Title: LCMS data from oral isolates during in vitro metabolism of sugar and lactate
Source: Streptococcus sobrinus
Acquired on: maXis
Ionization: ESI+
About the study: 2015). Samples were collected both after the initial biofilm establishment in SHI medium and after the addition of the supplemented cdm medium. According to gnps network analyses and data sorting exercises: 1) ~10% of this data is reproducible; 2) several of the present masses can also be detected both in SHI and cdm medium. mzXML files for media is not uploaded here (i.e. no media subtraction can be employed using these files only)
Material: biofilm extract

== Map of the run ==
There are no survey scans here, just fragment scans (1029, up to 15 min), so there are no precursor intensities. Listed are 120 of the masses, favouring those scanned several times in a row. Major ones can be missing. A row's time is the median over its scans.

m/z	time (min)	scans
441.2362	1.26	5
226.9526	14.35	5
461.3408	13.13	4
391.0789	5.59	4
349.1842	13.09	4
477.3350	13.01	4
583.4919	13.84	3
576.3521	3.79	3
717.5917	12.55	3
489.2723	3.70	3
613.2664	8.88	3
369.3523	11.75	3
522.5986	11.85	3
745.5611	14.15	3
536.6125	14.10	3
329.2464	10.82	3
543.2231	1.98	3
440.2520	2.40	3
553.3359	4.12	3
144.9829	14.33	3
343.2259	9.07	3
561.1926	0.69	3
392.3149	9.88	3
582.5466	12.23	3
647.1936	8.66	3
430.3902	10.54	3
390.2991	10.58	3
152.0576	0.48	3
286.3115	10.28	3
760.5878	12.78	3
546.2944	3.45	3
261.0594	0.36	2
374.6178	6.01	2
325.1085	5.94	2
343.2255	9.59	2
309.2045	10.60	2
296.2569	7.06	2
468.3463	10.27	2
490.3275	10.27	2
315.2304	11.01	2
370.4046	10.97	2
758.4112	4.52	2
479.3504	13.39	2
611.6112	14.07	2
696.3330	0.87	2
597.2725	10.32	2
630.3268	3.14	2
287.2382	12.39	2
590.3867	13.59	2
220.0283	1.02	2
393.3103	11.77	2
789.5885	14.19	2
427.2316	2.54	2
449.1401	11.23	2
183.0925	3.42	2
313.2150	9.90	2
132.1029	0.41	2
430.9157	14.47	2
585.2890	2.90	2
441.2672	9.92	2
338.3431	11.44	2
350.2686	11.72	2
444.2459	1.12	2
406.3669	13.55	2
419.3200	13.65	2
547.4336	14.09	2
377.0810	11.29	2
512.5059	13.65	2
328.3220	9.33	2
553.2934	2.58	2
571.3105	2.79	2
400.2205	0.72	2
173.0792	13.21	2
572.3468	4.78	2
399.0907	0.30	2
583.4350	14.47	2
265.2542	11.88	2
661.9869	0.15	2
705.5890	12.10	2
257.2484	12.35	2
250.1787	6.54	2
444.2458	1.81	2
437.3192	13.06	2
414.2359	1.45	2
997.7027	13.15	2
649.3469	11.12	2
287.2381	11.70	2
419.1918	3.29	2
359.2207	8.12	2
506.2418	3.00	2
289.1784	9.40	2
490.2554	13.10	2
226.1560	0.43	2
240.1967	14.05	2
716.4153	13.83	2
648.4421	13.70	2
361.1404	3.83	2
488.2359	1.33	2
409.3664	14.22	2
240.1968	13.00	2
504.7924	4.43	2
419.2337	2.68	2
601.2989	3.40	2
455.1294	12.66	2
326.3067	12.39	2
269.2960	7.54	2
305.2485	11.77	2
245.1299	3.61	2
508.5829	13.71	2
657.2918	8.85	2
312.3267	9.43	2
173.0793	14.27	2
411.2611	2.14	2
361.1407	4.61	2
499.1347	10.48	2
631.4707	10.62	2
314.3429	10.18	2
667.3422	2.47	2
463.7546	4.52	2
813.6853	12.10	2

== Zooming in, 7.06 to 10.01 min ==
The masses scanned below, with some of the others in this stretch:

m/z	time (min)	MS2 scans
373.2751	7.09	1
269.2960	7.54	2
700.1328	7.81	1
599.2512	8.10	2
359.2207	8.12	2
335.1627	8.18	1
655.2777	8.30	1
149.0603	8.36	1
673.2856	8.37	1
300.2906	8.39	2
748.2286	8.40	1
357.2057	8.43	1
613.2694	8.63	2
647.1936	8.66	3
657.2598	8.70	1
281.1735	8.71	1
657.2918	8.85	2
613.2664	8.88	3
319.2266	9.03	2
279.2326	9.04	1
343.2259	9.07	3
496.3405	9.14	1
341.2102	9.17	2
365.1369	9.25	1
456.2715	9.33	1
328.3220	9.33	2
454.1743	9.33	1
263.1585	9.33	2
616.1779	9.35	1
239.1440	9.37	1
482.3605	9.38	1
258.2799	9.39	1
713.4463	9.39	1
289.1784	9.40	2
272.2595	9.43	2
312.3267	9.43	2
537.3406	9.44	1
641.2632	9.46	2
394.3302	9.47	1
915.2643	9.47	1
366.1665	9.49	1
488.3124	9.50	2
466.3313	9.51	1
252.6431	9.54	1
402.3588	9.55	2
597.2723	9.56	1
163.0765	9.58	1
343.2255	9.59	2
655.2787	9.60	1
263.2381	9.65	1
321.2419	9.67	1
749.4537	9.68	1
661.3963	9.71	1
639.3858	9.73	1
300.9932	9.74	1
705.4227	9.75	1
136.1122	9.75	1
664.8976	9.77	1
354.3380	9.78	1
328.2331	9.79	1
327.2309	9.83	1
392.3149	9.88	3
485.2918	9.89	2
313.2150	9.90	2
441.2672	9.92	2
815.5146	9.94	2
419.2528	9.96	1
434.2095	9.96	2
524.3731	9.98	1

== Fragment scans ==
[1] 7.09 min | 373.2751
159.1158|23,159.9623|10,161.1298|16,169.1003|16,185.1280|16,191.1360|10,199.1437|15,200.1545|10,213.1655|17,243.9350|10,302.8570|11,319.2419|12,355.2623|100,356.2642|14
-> Composition C24H37O3+; not identified further. Likely class: Steroids and steroid derivatives.
Peak formulas, by exact mass:
  m/z 355.2623 C24H35O2+ loss of H2O
  m/z 319.2419 C24H31+ loss of 3 H2O
  m/z 213.1655 C16H21+
  m/z 169.1003 C13H13+
  m/z 159.1158 C12H15+

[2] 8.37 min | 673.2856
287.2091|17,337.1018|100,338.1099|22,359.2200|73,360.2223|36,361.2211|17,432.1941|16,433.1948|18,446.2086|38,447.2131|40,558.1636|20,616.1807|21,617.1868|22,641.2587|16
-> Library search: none. No formula scored well. Precursor loses CH4O to 641.2587.

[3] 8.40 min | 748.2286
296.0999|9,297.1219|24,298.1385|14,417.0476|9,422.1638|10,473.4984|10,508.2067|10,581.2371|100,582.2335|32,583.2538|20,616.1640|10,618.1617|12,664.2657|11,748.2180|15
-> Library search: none. Tentative formulas, best first: C38H38NO15+ 0.15.

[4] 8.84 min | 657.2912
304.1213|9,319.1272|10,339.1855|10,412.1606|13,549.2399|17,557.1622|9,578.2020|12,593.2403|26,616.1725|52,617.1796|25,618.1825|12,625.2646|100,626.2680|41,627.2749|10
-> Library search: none. No formula scored well. Precursor loses CH2O to 627.2749, CH4O to 625.2646.

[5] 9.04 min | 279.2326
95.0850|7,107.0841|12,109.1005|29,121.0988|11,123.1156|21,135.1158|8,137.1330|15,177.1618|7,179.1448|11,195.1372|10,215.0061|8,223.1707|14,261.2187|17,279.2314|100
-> Composition C18H31O2+; not identified further.
Peak formulas, by exact mass:
  m/z 279.2314 C18H31O2+ precursor
  m/z 261.2187 C18H29O+ loss of H2O
  m/z 223.1707 C14H23O2+ loss of C4H8
  m/z 195.1372 C12H19O2+ loss of C6H12
  m/z 177.1618 C13H21+
  m/z 137.1330 C10H17+
  m/z 135.1158 C10H15+
  m/z 123.1156 C9H15+
  m/z 109.1005 C8H13+
  m/z 107.0841 C8H11+
  m/z 95.0850 C7H11+

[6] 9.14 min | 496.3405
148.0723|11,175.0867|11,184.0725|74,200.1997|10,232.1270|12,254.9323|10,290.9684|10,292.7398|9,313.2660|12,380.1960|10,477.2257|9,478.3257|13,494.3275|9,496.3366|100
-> Lipid: LPC 16:0 (C24H50NO7P, [M+H]+).
Peak formulas, by exact mass:
  m/z 496.3366 C24H51NO7P+ precursor
  m/z 478.3257 C24H49NO6P+ loss of H2O
  m/z 200.1997 C12H26NO+
  m/z 184.0725 C5H15NO4P+

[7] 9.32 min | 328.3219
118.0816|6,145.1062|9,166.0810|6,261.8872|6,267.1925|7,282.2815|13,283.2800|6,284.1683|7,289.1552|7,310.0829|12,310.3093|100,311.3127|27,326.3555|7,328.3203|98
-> Composition C20H42NO2+; not identified further.
Chance of each structure for C20H41NO2 [M+H]+:
  N,N-Dimethylsphingosine, CCCCCCCCCCCCCC=CC(O)C(CO)N(C)C, p=0.13
  6-(tetradecylamino)hexanoic acid, CCCCCCCCCCCCCCNCCCCCC(=O)O, p=0.06
  NAE 18:0, CCCCCCCCCCCCCCCCCC(=O)NCCO, p=0.04
  other, p=0.77
Peak formulas, by exact mass:
  m/z 328.3203 C20H42NO2+ precursor
  m/z 310.3093 C20H40NO+ loss of H2O
  m/z 282.2815 C18H36NO+ loss of C2H6O

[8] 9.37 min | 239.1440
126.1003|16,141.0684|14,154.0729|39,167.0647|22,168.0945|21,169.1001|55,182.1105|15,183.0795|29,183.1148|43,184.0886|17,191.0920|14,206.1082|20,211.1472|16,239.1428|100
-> Ion formula probably C17H19O+.

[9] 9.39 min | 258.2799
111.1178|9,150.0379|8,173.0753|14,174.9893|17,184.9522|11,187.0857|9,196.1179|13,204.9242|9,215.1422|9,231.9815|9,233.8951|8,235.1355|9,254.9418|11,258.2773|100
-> Ion formula probably C16H36NO+. A better scan would help confirm this.

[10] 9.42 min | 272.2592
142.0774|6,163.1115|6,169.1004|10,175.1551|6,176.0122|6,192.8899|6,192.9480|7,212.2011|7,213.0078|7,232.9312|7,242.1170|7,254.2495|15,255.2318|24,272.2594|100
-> Composition C16H34NO2+; not identified further.

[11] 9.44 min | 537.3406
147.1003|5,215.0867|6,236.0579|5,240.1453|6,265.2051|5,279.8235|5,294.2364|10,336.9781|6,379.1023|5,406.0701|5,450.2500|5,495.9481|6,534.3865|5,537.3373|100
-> Ion formula probably C28H50NaO8+. A better scan would help confirm this.

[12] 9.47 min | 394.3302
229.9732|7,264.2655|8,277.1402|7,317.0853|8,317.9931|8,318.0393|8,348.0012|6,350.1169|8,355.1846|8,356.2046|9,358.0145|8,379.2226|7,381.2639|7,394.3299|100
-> Ion formula probably C22H45NNaO3+. Another ion of the same compound would help confirm this.

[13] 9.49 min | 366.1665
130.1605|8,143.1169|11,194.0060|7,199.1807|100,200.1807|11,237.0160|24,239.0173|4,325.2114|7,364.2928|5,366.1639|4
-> Likely formula C18H27N3OS2 ([M+H]+, ion C18H28N3OS2+). Likely class: Benzothiazoles.
Peak formulas, by exact mass:
  m/z 366.1639 C18H28N3OS2+ precursor
  m/z 237.0160 C10H9N2OS2+
  m/z 199.1807 C11H23N2O+
  m/z 143.1169 C7H15N2O+
  m/z 130.1605 C8H20N+

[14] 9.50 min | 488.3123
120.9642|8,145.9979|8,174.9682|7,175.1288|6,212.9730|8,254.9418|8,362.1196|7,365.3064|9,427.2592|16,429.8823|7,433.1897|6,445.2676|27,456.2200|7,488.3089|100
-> Composition C23H48NNaO6P+; not identified further. A better scan would help confirm this.

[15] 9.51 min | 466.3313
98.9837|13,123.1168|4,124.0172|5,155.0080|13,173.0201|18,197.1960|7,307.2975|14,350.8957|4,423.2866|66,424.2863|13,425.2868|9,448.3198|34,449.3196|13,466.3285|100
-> Likely formula C23H48NO6P ([M+H]+, ion C23H49NO6P+). Likely class: Glycerophospholipids.
Peak formulas, by exact mass:
  m/z 466.3285 C23H49NO6P+ precursor
  m/z 448.3198 C23H47NO5P+ loss of H2O
  m/z 424.2863 C20H43NO6P+ loss of C3H6
  m/z 423.2866 C21H44O6P+ loss of C2H5N
  m/z 307.2975 C21H39O+
  m/z 173.0201 C3H10O6P+
  m/z 123.1168 C9H15+
  m/z 98.9837 H4O4P+

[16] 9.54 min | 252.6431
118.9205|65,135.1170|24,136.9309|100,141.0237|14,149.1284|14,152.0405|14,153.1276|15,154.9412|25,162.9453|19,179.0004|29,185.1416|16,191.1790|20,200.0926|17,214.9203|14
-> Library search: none. No formula scored well.

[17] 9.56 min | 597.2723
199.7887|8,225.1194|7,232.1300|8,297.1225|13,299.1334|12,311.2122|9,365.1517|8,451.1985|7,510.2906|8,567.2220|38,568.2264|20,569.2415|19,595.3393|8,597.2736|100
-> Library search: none. No formula scored well. Precursor loses C2H4 to 569.2415.

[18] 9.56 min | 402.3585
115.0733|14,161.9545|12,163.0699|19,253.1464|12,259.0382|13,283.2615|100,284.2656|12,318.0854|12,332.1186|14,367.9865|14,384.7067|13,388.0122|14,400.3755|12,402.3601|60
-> Ion formula probably C23H48NO4+. A better scan would help confirm this. Some main peaks are unassigned, so the spectrum may be mixed.

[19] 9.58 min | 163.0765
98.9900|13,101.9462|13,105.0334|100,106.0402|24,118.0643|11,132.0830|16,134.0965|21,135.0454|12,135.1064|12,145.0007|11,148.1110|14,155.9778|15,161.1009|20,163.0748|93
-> Likely formula C10H10O2 ([M+H]+, ion C10H11O2+).

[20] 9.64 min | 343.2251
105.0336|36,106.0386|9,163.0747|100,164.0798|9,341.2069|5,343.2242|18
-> Tentatively Grindelic acid, CC1=CCC2C(C)(C)CCCC2(C)C12CCC(C)(CC(=O)O)O2 (C20H32O3, [M+Na]+). A better scan would help confirm this.
Chance of each structure for C20H32O3 [M+Na]+:
  Grindelic acid, CC1=CCC2C(C)(C)CCCC2(C)C12CCC(C)(CC(=O)O)O2, p=0.56
  other, p=0.44
Peak formulas, by exact mass:
  m/z 343.2242 C20H32NaO3+ precursor
  m/z 163.0747 C10H11O2+
  m/z 105.0336 C7H5O+

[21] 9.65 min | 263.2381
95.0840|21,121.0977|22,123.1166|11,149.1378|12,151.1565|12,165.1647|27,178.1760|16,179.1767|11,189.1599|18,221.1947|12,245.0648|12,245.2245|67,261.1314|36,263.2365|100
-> Composition C18H31O+; not identified further.

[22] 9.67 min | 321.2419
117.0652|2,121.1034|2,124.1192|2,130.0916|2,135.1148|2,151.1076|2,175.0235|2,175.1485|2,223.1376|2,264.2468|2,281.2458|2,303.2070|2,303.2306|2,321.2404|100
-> Comes out with scan 20, and together they fit one molecule, C20H32O3, as [M+Na]+ there and [M+H]+ here. So this ion is probably C20H33O3+.

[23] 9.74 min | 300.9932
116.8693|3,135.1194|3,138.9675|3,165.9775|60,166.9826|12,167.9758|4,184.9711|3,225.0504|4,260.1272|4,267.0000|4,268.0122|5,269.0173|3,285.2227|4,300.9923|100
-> Likely formula C14H8N2S3 ([M+H]+, ion C14H9N2S3+).
Peak formulas, by exact mass:
  m/z 300.9923 C14H9N2S3+ precursor
  m/z 269.0173 C14H9N2S2+ loss of S
  m/z 165.9775 C7H4NS2+

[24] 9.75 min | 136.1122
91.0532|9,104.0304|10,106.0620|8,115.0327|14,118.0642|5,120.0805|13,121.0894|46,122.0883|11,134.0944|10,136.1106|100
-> Composition C9H14N+; not identified further.
Peak formulas, by exact mass:
  m/z 136.1106 C9H14N+ precursor
  m/z 120.0805 C8H10N+ loss of CH4
  m/z 91.0532 C7H7+ loss of C2H7N

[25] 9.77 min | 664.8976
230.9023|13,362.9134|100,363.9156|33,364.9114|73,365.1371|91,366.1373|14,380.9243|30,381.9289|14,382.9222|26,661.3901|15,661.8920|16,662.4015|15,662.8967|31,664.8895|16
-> Reads as inorganic or metal-containing ion.

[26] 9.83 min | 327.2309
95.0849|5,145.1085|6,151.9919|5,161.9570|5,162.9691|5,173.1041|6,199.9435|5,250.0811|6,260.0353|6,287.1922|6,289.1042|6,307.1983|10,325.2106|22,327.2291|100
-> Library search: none. Tentative formulas, best first: C17H31N2O4+ 0.13.

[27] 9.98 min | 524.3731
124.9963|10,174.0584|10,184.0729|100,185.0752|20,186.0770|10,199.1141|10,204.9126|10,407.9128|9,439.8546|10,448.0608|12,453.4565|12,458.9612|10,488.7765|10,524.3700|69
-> Ion formula probably C26H55NO7P+.
Peak formulas, by exact mass:
  m/z 524.3700 C26H55NO7P+ precursor
  m/z 184.0729 C5H15NO4P+

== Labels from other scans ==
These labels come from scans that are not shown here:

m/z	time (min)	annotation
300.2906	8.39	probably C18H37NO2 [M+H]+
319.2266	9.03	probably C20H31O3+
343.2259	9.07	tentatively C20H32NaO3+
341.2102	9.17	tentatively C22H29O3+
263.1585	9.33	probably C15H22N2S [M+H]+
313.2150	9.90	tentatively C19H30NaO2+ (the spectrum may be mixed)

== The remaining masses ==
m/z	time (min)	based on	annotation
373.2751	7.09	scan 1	C24H37O3+
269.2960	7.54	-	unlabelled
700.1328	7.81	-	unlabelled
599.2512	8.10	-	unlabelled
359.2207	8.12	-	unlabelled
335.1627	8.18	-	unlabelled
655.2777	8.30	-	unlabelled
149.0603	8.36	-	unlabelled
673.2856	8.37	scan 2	unlabelled
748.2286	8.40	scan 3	unlabelled
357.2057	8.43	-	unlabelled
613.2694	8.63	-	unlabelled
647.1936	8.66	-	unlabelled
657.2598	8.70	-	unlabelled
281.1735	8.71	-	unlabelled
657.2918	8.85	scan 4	unlabelled
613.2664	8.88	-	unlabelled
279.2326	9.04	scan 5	C18H31O2+
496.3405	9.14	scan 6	LPC 16:0, C24H50NO7P [M+H]+
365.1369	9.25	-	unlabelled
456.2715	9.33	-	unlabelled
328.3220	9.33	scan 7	C20H42NO2+
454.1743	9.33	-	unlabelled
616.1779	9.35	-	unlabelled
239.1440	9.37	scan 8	tentatively C17H19O+
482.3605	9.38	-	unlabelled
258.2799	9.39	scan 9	tentatively C16H36NO+
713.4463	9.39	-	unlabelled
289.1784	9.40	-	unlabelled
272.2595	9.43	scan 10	probably C16H34NO2+
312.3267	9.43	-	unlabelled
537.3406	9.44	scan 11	tentatively C28H50NaO8+
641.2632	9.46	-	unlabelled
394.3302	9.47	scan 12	tentatively C22H45NNaO3+
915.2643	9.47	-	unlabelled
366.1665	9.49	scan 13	probably C18H27N3OS2 [M+H]+
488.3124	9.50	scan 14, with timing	probably [M+Na]+ of the molecule that gives 466.3313 (C23H48NO6P)
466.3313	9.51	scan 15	probably C23H48NO6P [M+H]+
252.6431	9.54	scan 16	unlabelled
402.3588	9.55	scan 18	tentatively C23H48NO4+ (the spectrum may be mixed)
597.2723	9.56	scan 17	unlabelled
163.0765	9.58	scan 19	probably C10H10O2 [M+H]+
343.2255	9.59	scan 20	tentatively Grindelic acid, C20H32O3 [M+Na]+
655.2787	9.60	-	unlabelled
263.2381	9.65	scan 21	probably C18H31O+
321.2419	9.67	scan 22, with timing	probably [M+H]+ of the molecule that gives 343.2255 (tentatively Grindelic acid)
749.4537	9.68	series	probably a PEG-type polymer or detergent, one of a series with steps of C2H4O
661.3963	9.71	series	probably a PEG-type polymer or detergent, one of a series with steps of C2H4O
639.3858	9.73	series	probably a PEG-type polymer or detergent, one of a series with steps of C2H4O
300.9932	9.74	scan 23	probably C14H8N2S3 [M+H]+
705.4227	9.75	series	probably a PEG-type polymer or detergent, one of a series with steps of C2H4O
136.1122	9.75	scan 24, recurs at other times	C9H14N+ (perhaps background, or a peak's tail)
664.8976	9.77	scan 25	probably an inorganic or metal-containing ion
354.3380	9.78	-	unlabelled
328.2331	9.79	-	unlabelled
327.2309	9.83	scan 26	unlabelled
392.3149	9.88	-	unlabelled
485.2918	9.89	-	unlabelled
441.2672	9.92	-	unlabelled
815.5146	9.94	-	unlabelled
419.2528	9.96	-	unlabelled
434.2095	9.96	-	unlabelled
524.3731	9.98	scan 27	tentatively C26H55NO7P+

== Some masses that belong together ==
- At 9.51 min, 2 masses probably come from one molecule, C23H48NO6P: 466.3313 [M+H]+ and 488.3124 [M+Na]+.
- At 9.59 min, 2 masses probably come from one molecule, tentatively Grindelic acid (C20H32O3): 343.2255 [M+Na]+ and 321.2419 [M+H]+.